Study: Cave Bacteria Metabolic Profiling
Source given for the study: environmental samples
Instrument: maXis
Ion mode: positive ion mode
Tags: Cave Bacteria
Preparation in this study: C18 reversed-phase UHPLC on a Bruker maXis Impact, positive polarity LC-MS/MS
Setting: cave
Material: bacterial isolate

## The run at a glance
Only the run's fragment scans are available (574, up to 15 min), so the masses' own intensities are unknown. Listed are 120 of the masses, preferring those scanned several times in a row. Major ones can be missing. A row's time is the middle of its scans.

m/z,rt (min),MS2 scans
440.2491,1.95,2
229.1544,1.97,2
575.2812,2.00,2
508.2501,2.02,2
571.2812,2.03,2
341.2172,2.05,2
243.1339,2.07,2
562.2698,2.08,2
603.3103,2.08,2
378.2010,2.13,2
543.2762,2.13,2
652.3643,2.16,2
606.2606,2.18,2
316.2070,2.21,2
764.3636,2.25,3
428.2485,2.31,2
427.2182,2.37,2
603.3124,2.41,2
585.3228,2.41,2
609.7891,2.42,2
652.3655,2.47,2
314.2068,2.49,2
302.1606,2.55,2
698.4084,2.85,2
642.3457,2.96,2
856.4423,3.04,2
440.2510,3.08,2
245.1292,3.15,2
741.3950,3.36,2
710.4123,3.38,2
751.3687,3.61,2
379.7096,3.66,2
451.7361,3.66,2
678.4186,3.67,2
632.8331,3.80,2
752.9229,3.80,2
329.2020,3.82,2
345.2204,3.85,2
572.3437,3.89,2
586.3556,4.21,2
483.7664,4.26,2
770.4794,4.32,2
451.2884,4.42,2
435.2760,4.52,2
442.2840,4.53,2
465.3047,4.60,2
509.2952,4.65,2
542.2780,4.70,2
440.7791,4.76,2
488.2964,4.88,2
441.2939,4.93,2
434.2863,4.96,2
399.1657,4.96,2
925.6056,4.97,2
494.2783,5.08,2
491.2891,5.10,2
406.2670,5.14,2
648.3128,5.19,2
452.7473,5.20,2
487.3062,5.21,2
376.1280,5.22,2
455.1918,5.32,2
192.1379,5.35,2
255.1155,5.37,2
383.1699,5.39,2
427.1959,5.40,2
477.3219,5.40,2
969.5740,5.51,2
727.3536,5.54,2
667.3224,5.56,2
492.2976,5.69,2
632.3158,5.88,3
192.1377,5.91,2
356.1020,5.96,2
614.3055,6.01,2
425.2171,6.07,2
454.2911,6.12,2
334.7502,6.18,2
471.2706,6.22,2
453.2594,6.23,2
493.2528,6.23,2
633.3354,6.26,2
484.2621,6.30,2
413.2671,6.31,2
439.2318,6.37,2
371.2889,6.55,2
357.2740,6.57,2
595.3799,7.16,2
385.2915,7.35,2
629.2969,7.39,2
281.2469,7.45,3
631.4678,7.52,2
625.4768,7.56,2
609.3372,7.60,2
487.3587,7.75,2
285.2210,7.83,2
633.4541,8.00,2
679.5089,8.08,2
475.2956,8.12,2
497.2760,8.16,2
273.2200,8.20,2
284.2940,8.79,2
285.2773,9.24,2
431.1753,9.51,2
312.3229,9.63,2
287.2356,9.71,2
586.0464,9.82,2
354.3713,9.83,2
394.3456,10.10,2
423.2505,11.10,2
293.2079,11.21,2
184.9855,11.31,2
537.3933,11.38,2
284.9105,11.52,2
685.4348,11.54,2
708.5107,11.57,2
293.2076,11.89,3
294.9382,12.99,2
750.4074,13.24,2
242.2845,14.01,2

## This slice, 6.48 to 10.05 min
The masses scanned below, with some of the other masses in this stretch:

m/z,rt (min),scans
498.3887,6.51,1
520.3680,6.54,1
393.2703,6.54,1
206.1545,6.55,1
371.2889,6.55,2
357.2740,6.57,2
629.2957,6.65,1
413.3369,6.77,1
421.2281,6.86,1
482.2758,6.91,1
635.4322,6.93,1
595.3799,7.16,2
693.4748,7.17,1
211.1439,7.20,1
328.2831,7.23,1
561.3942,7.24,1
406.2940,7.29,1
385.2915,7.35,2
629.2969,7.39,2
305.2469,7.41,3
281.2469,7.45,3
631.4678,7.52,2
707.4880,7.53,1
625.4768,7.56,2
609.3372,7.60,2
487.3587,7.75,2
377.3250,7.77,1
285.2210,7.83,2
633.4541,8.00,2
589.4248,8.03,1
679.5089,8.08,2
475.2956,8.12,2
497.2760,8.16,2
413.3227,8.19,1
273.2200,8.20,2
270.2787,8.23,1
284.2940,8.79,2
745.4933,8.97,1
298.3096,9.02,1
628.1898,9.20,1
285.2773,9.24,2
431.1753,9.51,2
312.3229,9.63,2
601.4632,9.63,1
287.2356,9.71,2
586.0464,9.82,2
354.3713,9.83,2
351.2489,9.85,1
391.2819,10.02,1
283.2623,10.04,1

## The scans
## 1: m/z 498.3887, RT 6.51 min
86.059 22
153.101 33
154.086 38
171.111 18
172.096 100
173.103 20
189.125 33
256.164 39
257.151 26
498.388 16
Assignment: Ion formula probably C27H52N3O5+.
Peak assignments:
498.388 C27H52N3O5+ precursor
256.164 C12H22N3O3+
189.125 C8H17N2O3+
172.096 C8H14NO3+
171.111 C8H15N2O2+
154.086 C8H12NO2+
153.101 C8H13N2O+
86.059 C4H8NO+

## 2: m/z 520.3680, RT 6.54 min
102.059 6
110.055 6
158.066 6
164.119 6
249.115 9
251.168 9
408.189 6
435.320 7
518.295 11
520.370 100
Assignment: Ion formula probably C27H51N3NaO5+. This ion alone may not settle the call.
Peak assignments:
520.370 C27H51N3NaO5+ precursor
164.119 C9H14N3+

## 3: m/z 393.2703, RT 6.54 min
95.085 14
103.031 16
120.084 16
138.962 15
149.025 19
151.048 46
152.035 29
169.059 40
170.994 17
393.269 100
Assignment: Ion formula probably C20H38N2NaO4+. This ion alone may not settle the call.
Peak assignments:
393.269 C20H38N2NaO4+ precursor
152.035 C7H6NO3+
151.048 C5H8N2NaO2+
149.025 C8H5O3+
95.085 C7H11+

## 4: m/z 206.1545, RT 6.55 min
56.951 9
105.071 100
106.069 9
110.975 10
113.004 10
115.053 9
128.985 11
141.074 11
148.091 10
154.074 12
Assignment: The ion is C13H20NO+. This scan alone may not settle the call.
Peak assignments:
105.071 C8H9+

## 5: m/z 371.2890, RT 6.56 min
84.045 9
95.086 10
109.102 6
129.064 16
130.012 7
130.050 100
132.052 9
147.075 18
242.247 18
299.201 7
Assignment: The ion is C20H39N2O4+.
Peak assignments:
242.247 C15H32NO+
147.075 C5H11N2O3+
130.050 C5H8NO3+
130.012 C4H4NO4+
129.064 C5H9N2O2+
109.102 C8H13+
95.086 C7H11+
84.045 C4H6NO+

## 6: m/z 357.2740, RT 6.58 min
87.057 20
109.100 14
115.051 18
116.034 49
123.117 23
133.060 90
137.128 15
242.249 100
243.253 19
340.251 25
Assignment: C19H37N2O4+; most likely C19H36N2O4 as [M+H]+. No structure assigned. Likely class: Carboxylic acids and derivatives.
Chance of each structure for C19H36N2O4 [M+H]+:
4-amino-4-oxo-2-(pentadecanoylamino)butanoic acid, CCCCCCCCCCCCCCC(=O)NC(CC(N)=O)C(=O)O (in silico), p=0.08
none of these, p=0.92
Peak assignments:
340.251 C19H34NO4+ (loss of NH3)
242.249 C15H32NO+
133.060 C4H9N2O3+
123.117 C9H15+
116.034 C4H6NO3+
115.051 C4H7N2O2+
109.100 C8H13+
87.057 C3H7N2O+

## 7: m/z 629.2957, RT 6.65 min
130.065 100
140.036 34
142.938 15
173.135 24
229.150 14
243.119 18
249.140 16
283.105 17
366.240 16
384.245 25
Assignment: Formula: undetermined. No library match.

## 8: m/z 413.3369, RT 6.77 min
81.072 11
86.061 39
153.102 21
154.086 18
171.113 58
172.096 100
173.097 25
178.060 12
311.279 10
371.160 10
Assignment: C23H45N2O4+; most likely C23H44N2O4 as [M+H]+. No structure assigned.
Chance of each structure for C23H44N2O4 [M+H]+:
5-oxo-2-(pentadecanoylamino)-5-(propylamino)pentanoic acid, CCCCCCCCCCCCCCC(=O)NC(CCC(=O)NCCC)C(=O)O, p=0.38
none of these, p=0.62
Peak assignments:
172.096 C8H14NO3+
171.113 C8H15N2O2+
154.086 C8H12NO2+
153.102 C8H13N2O+
86.061 C4H8NO+
81.072 C6H9+

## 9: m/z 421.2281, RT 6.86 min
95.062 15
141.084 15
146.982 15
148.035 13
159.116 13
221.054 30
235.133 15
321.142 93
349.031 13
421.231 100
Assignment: [M+Na]+ of C18H39O7P; best candidate, uncertain: Tri(butoxyethyl)phosphate, CCCCOCCOP(=O)(OCCOCCCC)OCCOCCCC.

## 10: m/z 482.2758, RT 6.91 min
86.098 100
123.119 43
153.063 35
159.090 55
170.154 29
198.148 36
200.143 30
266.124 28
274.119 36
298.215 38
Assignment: Fragments with one fitting formula: 86.098 C5H12N+. Formula: undetermined. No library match.

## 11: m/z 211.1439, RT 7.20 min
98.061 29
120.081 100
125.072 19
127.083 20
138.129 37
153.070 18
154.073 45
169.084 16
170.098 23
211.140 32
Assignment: Ion formula probably C11H19N2O2+.
Chance of each structure:
Cyclo(proline-leucine), CC(C)CC1NC(=O)C2CCCN2C1=O as [M+H]+, p=0.10
COCCc1ccc(NC(C)=O)cc1 as [M+NH4]+ (in silico), p=0.04
none of these, p=0.86
Peak assignments:
138.129 C9H16N+ (loss of C2H3NO2)
125.072 C6H9N2O+ (loss of C5H10O)
120.081 C8H10N+ (loss of C3H9NO2)
98.061 C5H8NO+

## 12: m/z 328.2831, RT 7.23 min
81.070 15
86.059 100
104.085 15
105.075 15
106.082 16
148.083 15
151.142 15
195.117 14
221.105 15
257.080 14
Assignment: Ion formula probably C19H38NO3+.

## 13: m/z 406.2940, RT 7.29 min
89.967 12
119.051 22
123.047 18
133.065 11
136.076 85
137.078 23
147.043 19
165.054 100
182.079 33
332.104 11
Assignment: [M+H]+ of C24H39NO4; a weak lead is Tyr-C15:0, CCCCCCCCCCCCCCC(=O)NC(Cc1ccc(O)cc1)C(=O)O or something close to it. Likely class: Carboxylic acids and derivatives.
Chance of each structure for C24H39NO4 [M+H]+:
Tyr-C15:0, CCCCCCCCCCCCCCC(=O)NC(Cc1ccc(O)cc1)C(=O)O, p=0.22
methyl 3-(4-hydroxyphenyl)-2-(tetradecanoylamino)propanoate, CCCCCCCCCCCCCC(=O)NC(Cc1ccc(O)cc1)C(=O)OC, p=0.03
none of these, p=0.75
Peak assignments:
182.079 C9H12NO3+
165.054 C9H9O3+
147.043 C9H7O2+
136.076 C8H10NO+
133.065 C9H9O+
119.051 C8H7O+

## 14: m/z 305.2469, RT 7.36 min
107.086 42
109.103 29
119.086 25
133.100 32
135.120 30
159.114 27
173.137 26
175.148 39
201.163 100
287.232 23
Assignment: The ion is C20H33O2+.
Peak assignments:
201.163 C15H21+
175.148 C13H19+
133.100 C10H13+
119.086 C9H11+
109.103 C8H13+
107.086 C8H11+

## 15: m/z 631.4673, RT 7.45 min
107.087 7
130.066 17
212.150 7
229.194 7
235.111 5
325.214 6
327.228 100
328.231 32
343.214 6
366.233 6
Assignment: Ion formula probably C40H64NaO4+. This scan alone may not settle the call.
Peak assignments:
107.087 C8H11+

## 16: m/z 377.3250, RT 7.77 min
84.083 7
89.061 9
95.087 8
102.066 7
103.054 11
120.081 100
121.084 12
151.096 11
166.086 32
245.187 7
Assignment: Fragments with one fitting formula: 95.087 C7H11+, 89.061 C4H9O2+, 84.083 C5H10N+. Formula: undetermined. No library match.

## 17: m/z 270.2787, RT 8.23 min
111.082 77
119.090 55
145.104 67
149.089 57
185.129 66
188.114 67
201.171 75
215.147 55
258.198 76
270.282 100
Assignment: The ion is C17H36NO+. This scan alone may not settle the call. Some main peaks are unassigned, so the spectrum may be mixed.

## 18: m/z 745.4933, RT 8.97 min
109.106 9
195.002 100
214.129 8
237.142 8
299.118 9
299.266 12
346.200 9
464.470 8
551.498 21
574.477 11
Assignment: Ion formula probably C38H75NaO10P+.
Peak assignments:
195.002 C3H9NaO6P+

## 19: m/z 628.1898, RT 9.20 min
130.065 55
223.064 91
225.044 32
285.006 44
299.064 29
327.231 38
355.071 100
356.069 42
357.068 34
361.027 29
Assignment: Formula: undetermined. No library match.

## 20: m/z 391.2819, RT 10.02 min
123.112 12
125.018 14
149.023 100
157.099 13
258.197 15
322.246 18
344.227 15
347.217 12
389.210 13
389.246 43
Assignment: Ion formula probably C24H39O4+. This scan alone may not settle the call. Some main peaks are unassigned, so the spectrum may be mixed.

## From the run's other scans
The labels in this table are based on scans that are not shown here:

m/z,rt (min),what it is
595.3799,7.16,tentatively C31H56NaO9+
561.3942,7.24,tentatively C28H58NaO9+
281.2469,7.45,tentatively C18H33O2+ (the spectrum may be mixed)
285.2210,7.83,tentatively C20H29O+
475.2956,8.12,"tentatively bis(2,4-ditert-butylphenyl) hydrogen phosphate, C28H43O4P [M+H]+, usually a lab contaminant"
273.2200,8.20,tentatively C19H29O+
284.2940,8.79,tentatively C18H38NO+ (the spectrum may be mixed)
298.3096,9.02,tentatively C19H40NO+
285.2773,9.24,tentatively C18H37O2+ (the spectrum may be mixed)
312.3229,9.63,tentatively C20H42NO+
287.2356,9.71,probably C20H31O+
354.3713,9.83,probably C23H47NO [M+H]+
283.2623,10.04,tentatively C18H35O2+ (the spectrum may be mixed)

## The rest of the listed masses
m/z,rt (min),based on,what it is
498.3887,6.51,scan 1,tentatively C27H52N3O5+
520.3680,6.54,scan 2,tentatively C27H51N3NaO5+
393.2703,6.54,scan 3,tentatively C20H38N2NaO4+
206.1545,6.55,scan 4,probably C13H20NO+
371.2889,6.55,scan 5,C20H39N2O4+
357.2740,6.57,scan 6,probably C19H36N2O4 [M+H]+
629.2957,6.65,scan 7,not assigned
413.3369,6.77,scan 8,probably C23H44N2O4 [M+H]+
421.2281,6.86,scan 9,"tentatively Tri(butoxyethyl)phosphate, C18H39O7P [M+Na]+, usually a lab contaminant"
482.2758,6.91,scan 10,not assigned
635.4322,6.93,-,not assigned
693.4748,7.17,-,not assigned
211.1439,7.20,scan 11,tentatively C11H19N2O2+
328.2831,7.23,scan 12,tentatively C19H38NO3+
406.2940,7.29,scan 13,"tentatively Tyr-C15:0 or an isomer, C24H39NO4 [M+H]+"
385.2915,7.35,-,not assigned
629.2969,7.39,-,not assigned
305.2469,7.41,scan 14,C20H33O2+
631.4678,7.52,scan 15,tentatively C40H64NaO4+
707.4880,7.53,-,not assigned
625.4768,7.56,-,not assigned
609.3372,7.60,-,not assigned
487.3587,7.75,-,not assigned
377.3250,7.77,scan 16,not assigned
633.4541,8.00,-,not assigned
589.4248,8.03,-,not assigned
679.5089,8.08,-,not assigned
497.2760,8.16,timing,"probably [M+Na]+ of the molecule that gives 475.2956 (C28H43O4P), usually a lab contaminant"
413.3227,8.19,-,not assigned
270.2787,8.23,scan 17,probably C17H36NO+ (the spectrum may be mixed)
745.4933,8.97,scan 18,tentatively C38H75NaO10P+
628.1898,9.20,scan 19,not assigned
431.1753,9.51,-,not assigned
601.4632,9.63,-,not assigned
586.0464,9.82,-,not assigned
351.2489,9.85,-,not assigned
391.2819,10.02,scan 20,tentatively C24H39O4+ (the spectrum may be mixed)

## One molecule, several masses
- At 8.12 min, 2 masses probably come from one molecule, tentatively bis(2,4-ditert-butylphenyl) hydrogen phosphate (C28H43O4P), usually a lab contaminant: 475.2956 [M+H]+ and 497.2760 [M+Na]+.